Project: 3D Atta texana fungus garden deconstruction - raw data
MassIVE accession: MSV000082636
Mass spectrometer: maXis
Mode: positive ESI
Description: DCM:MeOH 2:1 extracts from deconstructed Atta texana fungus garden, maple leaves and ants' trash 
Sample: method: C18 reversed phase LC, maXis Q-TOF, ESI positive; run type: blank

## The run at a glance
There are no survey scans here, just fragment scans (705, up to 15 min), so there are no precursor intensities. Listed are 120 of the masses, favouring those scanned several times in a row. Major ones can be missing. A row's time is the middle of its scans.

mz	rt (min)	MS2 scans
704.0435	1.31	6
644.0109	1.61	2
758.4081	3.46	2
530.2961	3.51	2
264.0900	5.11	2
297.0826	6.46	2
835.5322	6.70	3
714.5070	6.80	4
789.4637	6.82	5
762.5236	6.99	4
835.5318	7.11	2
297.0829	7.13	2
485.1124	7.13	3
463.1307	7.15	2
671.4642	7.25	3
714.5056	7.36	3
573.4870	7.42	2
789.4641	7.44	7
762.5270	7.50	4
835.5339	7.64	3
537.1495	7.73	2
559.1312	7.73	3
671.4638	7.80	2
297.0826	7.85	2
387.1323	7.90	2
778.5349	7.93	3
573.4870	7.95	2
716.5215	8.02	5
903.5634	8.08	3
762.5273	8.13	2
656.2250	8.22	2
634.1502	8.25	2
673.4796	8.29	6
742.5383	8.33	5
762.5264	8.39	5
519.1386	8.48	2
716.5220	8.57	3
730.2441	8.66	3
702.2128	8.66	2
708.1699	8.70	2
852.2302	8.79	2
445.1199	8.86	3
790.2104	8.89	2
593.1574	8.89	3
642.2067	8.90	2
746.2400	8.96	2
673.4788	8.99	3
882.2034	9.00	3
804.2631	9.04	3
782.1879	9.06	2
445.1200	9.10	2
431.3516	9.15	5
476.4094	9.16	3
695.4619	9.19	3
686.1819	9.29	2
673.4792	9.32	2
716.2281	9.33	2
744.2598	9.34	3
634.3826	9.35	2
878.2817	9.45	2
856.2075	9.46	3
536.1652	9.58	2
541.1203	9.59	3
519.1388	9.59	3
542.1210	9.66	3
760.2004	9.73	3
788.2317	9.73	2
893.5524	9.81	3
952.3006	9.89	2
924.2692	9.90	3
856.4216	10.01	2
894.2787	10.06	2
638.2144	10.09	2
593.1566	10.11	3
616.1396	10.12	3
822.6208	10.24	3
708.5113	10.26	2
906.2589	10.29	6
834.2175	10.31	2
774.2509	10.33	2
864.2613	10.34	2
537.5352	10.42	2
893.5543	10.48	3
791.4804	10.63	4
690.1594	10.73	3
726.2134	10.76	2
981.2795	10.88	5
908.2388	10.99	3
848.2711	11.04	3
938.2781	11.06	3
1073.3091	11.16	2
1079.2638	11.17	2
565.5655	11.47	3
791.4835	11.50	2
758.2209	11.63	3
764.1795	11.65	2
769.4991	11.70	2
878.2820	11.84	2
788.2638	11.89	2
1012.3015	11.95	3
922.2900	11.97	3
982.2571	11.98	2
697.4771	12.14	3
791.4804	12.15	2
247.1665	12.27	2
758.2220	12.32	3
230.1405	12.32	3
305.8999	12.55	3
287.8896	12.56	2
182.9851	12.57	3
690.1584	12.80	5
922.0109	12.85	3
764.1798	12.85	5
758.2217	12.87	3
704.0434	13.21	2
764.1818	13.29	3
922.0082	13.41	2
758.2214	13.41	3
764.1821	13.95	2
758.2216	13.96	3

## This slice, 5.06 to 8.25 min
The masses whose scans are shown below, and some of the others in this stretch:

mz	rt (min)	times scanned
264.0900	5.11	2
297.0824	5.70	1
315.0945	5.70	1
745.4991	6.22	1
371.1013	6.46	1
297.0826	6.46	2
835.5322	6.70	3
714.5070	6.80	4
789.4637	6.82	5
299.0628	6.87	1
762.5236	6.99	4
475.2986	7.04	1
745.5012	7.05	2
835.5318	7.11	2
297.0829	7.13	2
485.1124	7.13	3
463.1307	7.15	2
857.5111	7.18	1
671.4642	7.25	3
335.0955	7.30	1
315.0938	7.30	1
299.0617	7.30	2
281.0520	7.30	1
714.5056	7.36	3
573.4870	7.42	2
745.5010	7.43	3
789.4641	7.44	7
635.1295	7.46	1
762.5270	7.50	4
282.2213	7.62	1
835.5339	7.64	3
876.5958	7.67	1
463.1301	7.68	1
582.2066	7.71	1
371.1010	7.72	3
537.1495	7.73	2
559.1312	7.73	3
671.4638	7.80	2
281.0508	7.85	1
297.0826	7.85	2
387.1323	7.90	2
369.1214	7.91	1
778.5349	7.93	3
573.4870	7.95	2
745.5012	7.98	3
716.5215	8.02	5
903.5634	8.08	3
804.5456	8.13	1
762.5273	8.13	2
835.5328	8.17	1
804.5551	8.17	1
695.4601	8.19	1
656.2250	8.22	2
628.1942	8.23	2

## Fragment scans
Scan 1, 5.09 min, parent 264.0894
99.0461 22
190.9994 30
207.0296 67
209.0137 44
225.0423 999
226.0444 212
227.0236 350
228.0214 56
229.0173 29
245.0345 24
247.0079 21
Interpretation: Reads as siloxane background ion.

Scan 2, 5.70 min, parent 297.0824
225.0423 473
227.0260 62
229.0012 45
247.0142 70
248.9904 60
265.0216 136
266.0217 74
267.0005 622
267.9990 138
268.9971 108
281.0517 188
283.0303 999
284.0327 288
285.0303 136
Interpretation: Reads as siloxane background ion. This scan alone may not settle the call.

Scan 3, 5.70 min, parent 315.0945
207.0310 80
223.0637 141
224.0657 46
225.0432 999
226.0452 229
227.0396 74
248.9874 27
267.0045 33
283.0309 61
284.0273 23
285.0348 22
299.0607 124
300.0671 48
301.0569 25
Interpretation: Reads as siloxane background ion.

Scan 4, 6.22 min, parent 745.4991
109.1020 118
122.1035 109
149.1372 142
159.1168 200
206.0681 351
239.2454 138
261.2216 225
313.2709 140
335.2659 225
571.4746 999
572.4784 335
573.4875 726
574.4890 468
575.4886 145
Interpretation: Likely formula C40H73O10P ([M+H]+, ion C40H74O10P+). Likely class: Glycerophospholipids.
Annotated peaks: m/z 109.1020 C8H13+; m/z 159.1168 C12H15+; m/z 261.2216 C18H29O+; m/z 571.4746 C37H63O4+; m/z 573.4875 C37H65O4+; m/z 575.4886 C33H67O7+

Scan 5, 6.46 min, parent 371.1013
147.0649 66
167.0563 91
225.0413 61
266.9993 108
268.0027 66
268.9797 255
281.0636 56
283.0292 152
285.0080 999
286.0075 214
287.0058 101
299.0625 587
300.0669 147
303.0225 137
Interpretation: Reads as siloxane background ion.

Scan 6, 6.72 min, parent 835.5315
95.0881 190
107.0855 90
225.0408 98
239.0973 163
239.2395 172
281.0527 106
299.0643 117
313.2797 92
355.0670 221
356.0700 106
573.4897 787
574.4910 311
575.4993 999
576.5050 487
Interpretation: Fragments with one fitting formula: 107.0855 C8H11+. Formula: undetermined. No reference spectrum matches.

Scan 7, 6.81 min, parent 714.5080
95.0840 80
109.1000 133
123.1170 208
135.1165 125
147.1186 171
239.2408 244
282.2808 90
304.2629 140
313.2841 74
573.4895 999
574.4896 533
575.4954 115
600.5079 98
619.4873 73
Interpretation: [M+H]+ of PE 34:3, C39H72NO8P (rule-based lipid annotation).
Annotated peaks: m/z 123.1170 C9H15+; m/z 135.1165 C10H15+; m/z 304.2629 C20H34NO+; m/z 573.4895 C37H65O4+; m/z 600.5079 C35H71NO4P+; m/z 619.4873 C38H68O4P+

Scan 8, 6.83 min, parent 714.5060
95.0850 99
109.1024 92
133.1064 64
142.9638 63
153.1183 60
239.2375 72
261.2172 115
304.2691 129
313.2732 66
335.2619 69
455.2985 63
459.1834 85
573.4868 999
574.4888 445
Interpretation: Level 3: PE 34:3 | C39H72NO8P | [M+H]+.
Annotated peaks: m/z 95.0850 C7H11+; m/z 239.2375 C16H31O+; m/z 313.2732 C19H37O3+; m/z 573.4868 C37H65O4+

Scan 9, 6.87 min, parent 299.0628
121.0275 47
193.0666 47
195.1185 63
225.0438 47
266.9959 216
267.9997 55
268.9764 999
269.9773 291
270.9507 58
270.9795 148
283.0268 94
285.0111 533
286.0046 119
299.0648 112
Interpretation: Best ion formula, uncertain: C20H12OP+. Possibly formed in the source. Much of the strong signal is not assigned to this ion.

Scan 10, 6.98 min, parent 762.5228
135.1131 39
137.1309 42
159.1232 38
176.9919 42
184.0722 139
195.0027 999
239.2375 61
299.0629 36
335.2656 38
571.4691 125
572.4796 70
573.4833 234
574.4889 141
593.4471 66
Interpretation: Ion formula C40H77NO10P+; adduct and structure open. This scan alone may not settle the call.

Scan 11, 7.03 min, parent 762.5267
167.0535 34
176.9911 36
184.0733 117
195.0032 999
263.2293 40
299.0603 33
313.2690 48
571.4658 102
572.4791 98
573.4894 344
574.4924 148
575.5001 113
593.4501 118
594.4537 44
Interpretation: Level 3: PG 34:3 | C40H73O10P | [M+NH4]+. Only the total of carbons and double bonds is known.
Annotated peaks: m/z 572.4791 C33H67NO4P+; m/z 573.4894 C37H65O4+; m/z 575.5001 C37H67O4+

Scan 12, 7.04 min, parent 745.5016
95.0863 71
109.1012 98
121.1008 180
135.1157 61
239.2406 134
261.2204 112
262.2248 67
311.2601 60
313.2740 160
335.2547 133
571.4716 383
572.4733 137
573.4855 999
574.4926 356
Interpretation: Likely formula C40H73O10P ([M+H]+, ion C40H74O10P+).
Annotated peaks: m/z 95.0863 C7H11+; m/z 109.1012 C8H13+; m/z 121.1008 C9H13+; m/z 261.2204 C18H29O+; m/z 313.2740 C19H37O3+; m/z 571.4716 C37H63O4+; m/z 573.4855 C37H65O4+; m/z 574.4926 C37H66O4+•

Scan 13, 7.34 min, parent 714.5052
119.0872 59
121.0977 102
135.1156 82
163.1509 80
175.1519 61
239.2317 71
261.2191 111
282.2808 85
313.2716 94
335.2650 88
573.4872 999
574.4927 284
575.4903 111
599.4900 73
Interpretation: Fragments are those of a phosphatidylethanolamine. Mass fits PE 34:3, C39H72NO8P, as [M+H]+. Sum composition; the individual chains are not resolved.
Annotated peaks: m/z 573.4872 C37H65O4+

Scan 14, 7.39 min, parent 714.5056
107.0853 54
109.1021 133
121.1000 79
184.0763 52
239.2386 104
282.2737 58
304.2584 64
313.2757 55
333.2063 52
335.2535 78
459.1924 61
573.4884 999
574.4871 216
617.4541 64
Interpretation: Ion formula C39H73NO8P+; adduct and structure open. Likely class: Glycerophospholipids.
Annotated peaks: m/z 107.0853 C8H11+; m/z 184.0763 C12H10NO+; m/z 333.2063 C20H29O4+; m/z 573.4884 C37H65O4+; m/z 617.4541 C34H66O7P+

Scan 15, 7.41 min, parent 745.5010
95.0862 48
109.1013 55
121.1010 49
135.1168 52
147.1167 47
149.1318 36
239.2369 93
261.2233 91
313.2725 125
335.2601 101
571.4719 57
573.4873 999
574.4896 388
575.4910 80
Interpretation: Likely formula C40H73O10P ([M+H]+, ion C40H74O10P+). Likely class: Glycerophospholipids.
Annotated peaks: m/z 95.0862 C7H11+; m/z 109.1013 C8H13+; m/z 121.1010 C9H13+; m/z 135.1168 C10H15+; m/z 147.1167 C11H15+; m/z 239.2369 C16H31O+; m/z 313.2725 C19H37O3+; m/z 571.4719 C37H63O4+; m/z 573.4873 C37H65O4+

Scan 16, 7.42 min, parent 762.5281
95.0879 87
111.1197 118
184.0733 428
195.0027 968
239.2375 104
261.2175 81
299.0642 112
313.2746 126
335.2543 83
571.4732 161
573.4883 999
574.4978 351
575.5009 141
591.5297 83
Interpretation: Ion formula C40H77NO10P+; adduct and structure open. Likely class: Glycerophospholipids.
Annotated peaks: m/z 184.0733 C5H15NO4P+; m/z 239.2375 C16H31O+; m/z 313.2746 C19H37O3+; m/z 571.4732 C37H63O4+; m/z 573.4883 C37H65O4+; m/z 574.4978 C33H69NO4P+

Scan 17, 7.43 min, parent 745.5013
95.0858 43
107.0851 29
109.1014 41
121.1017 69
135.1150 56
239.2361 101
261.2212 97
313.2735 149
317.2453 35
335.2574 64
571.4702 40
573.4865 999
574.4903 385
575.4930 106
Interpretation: Likely formula C40H73O10P ([M+H]+, ion C40H74O10P+). Likely class: Glycerophospholipids.
Annotated peaks: m/z 95.0858 C7H11+; m/z 109.1014 C8H13+; m/z 121.1017 C9H13+; m/z 239.2361 C16H31O+; m/z 261.2212 C18H29O+; m/z 313.2735 C19H37O3+; m/z 335.2574 C21H35O3+; m/z 571.4702 C37H63O4+; m/z 573.4865 C37H65O4+

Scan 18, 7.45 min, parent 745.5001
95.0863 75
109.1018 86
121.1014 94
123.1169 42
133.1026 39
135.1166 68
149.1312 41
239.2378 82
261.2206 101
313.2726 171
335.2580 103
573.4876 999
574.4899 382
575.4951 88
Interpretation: Likely formula C40H73O10P ([M+H]+, ion C40H74O10P+).
Annotated peaks: m/z 95.0863 C7H11+; m/z 109.1018 C8H13+; m/z 121.1014 C9H13+; m/z 123.1169 C9H15+; m/z 135.1166 C10H15+; m/z 239.2378 C16H31O+; m/z 261.2206 C18H29O+; m/z 313.2726 C19H37O3+; m/z 335.2580 C21H35O3+; m/z 573.4876 C37H65O4+

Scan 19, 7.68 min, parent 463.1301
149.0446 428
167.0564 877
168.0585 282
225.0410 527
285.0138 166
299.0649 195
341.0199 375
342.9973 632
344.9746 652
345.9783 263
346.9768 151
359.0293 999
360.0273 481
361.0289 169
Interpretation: Reads as siloxane background ion.

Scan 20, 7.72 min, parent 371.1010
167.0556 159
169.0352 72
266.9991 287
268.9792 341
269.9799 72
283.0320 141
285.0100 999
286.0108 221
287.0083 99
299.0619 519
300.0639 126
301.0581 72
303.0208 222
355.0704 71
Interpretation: Reads as siloxane background ion.

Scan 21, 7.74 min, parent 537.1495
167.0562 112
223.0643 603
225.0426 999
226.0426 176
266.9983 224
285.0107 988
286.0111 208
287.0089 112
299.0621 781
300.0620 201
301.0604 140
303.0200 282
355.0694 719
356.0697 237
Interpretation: Reads as siloxane background ion.

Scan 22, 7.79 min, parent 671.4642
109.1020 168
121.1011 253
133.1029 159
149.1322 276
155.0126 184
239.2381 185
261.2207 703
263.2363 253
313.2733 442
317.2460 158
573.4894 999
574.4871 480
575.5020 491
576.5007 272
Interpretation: Likely formula C37H67O8P ([M+H]+, ion C37H68O8P+). Likely class: Glycerophospholipids.
Annotated peaks: m/z 109.1020 C8H13+; m/z 121.1011 C9H13+; m/z 149.1322 C11H17+; m/z 261.2207 C18H29O+; m/z 263.2363 C18H31O+; m/z 313.2733 C19H37O3+; m/z 317.2460 C21H33O2+; m/z 573.4894 C37H65O4+; m/z 575.5020 C37H67O4+

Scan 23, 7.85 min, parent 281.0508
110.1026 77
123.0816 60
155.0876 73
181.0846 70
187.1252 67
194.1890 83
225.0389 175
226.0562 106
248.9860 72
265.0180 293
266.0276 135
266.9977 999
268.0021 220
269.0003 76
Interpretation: Reads as siloxane background ion.

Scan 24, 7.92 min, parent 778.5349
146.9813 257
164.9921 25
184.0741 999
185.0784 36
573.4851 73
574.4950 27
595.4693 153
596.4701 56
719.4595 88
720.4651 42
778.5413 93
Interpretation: Lipid PC 36:6 (C44H76NO8P, [M+H]+); chains and positions are not fixed.
Annotated peaks: m/z 184.0741 C5H15NO4P+; m/z 573.4851 C37H65O4+; m/z 778.5413 C44H77NO8P+ precursor

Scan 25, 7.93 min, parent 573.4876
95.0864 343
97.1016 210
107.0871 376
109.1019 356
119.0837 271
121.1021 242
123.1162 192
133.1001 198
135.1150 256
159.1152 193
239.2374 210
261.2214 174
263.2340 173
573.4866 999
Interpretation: Ion formula C37H65O4+; adduct and structure open.

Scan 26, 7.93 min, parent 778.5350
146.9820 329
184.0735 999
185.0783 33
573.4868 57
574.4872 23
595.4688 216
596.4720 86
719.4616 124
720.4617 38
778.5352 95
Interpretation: Lipid PC 36:6 (C44H76NO8P, [M+H]+); chains and positions are not fixed.
Annotated peaks: m/z 184.0735 C5H15NO4P+; m/z 573.4868 C37H65O4+; m/z 719.4616 C41H68O8P+; m/z 778.5352 C44H77NO8P+ precursor

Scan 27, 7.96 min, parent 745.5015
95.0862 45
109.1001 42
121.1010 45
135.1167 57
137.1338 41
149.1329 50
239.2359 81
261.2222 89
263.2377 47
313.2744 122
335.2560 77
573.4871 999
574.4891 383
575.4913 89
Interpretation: Likely formula C40H73O10P ([M+H]+, ion C40H74O10P+). Likely class: Glycerophospholipids.
Annotated peaks: m/z 95.0862 C7H11+; m/z 109.1001 C8H13+; m/z 121.1010 C9H13+; m/z 135.1167 C10H15+; m/z 149.1329 C11H17+; m/z 239.2359 C16H31O+; m/z 261.2222 C18H29O+; m/z 263.2377 C18H31O+; m/z 313.2744 C19H37O3+; m/z 573.4871 C37H65O4+

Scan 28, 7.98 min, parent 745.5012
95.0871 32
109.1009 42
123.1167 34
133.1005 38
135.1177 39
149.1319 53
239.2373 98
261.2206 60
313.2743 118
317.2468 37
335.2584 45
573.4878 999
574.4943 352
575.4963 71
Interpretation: Likely formula C40H73O10P ([M+H]+, ion C40H74O10P+). Likely class: Glycerophospholipids.
Annotated peaks: m/z 109.1009 C8H13+; m/z 149.1319 C11H17+; m/z 239.2373 C16H31O+; m/z 261.2206 C18H29O+; m/z 313.2743 C19H37O3+; m/z 335.2584 C21H35O3+; m/z 573.4878 C37H65O4+; m/z 574.4943 C37H66O4+•

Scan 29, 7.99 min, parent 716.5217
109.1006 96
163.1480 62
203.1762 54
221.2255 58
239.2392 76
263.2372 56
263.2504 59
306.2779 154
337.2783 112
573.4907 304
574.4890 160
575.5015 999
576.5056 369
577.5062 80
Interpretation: Level 3: PE 34:2 | C39H74NO8P | [M+H]+.
Annotated peaks: m/z 109.1006 C8H13+; m/z 163.1480 C12H19+; m/z 221.2255 C16H29+; m/z 263.2372 C18H31O+; m/z 306.2779 C20H36NO+; m/z 575.5015 C37H67O4+

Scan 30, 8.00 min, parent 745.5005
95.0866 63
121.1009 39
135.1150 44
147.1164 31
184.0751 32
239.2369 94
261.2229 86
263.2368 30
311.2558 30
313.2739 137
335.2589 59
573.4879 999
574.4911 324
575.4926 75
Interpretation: Likely formula C40H73O10P ([M+H]+, ion C40H74O10P+). Likely class: Glycerophospholipids.
Annotated peaks: m/z 239.2369 C16H31O+; m/z 313.2739 C19H37O3+; m/z 335.2589 C21H35O3+; m/z 573.4879 C37H65O4+

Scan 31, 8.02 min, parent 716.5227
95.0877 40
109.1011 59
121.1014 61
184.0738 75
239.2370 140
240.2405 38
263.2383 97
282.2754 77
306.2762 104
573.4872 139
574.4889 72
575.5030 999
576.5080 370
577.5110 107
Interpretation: Ion formula C39H75NO8P+; adduct and structure open. Likely class: Glycerophospholipids.
Annotated peaks: m/z 109.1011 C8H13+; m/z 121.1014 C9H13+; m/z 184.0738 C5H15NO4P+; m/z 239.2370 C16H31O+; m/z 573.4872 C37H65O4+; m/z 575.5030 C37H67O4+

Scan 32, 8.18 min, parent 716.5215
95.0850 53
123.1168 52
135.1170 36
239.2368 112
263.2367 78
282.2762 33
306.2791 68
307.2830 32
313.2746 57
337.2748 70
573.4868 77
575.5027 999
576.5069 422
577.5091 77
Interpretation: phosphatidylethanolamine; PE 34:2; C39H74NO8P; [M+H]+.
Annotated peaks: m/z 95.0850 C7H11+; m/z 123.1168 C9H15+; m/z 239.2368 C16H31O+; m/z 263.2367 C18H31O+; m/z 306.2791 C20H36NO+; m/z 313.2746 C19H37O3+; m/z 337.2748 C21H37O3+; m/z 573.4868 C37H65O4+; m/z 575.5027 C37H67O4+

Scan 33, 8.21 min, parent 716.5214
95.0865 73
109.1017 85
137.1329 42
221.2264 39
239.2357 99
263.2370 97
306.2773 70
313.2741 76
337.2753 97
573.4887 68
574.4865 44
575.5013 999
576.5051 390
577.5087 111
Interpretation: Level 3: PE 34:2 | C39H74NO8P | [M+H]+.
Annotated peaks: m/z 109.1017 C8H13+; m/z 137.1329 C10H17+; m/z 239.2357 C16H31O+; m/z 263.2370 C18H31O+; m/z 306.2773 C20H36NO+; m/z 313.2741 C19H37O3+; m/z 573.4887 C37H65O4+; m/z 575.5013 C37H67O4+

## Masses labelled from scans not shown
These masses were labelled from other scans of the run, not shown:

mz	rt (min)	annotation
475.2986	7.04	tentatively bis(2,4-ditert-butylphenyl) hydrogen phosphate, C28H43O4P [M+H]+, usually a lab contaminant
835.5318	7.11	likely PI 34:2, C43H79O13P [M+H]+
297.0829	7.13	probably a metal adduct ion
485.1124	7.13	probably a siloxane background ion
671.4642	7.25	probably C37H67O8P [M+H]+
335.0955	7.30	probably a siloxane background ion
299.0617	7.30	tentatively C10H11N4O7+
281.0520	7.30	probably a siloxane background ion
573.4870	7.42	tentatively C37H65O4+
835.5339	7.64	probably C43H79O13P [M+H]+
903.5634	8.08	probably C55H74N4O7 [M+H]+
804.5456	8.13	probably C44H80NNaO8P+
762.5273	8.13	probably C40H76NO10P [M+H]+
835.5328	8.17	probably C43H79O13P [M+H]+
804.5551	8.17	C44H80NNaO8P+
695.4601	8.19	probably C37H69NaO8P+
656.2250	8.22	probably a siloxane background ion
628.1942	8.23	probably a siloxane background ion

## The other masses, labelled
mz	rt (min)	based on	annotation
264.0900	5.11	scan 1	probably a siloxane background ion
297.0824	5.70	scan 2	probably a siloxane background ion
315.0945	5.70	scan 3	probably a siloxane background ion
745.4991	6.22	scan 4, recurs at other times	probably C40H73O10P [M+H]+ (perhaps background, or a peak's tail)
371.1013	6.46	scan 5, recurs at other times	probably a siloxane background ion (perhaps background, or a peak's tail)
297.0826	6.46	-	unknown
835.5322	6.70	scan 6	unknown
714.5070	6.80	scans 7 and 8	PE 34:3, C39H72NO8P [M+H]+
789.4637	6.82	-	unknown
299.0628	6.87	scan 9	tentatively C20H12OP+ (the spectrum may be mixed)
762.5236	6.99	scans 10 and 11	PG 34:3 or its isomer BMP, C40H73O10P [M+NH4]+
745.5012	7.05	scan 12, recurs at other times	probably C40H73O10P [M+H]+ (perhaps background, or a peak's tail)
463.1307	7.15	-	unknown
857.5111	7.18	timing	probably [M+Na]+ of the molecule that gives 835.5318 (likely PI 34:2)
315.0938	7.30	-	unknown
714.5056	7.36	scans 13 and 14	PE 34:3, C39H72NO8P [M+H]+
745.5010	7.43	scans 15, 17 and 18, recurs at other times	probably C40H73O10P [M+H]+ (perhaps background, or a peak's tail)
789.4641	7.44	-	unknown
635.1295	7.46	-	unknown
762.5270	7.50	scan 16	C40H77NO10P+
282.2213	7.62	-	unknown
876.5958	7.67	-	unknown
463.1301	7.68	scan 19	probably a siloxane background ion
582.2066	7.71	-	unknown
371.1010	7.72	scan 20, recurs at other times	probably a siloxane background ion (perhaps background, or a peak's tail)
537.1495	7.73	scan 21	probably a siloxane background ion
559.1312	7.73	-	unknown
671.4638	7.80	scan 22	probably C37H67O8P [M+H]+
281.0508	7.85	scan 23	probably a siloxane background ion
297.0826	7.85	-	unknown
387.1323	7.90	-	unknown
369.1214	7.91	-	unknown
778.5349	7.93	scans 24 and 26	PC 36:6, C44H76NO8P [M+H]+
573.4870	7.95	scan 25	probably C37H65O4+
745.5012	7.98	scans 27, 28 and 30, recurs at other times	probably C40H73O10P [M+H]+ (perhaps background, or a peak's tail)
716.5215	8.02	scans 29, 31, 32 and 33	PE 34:2, C39H74NO8P [M+H]+

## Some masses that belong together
- At 7.11 min, 2 masses probably come from one molecule, likely PI 34:2 (C43H79O13P): 835.5318 [M+H]+ and 857.5111 [M+Na]+.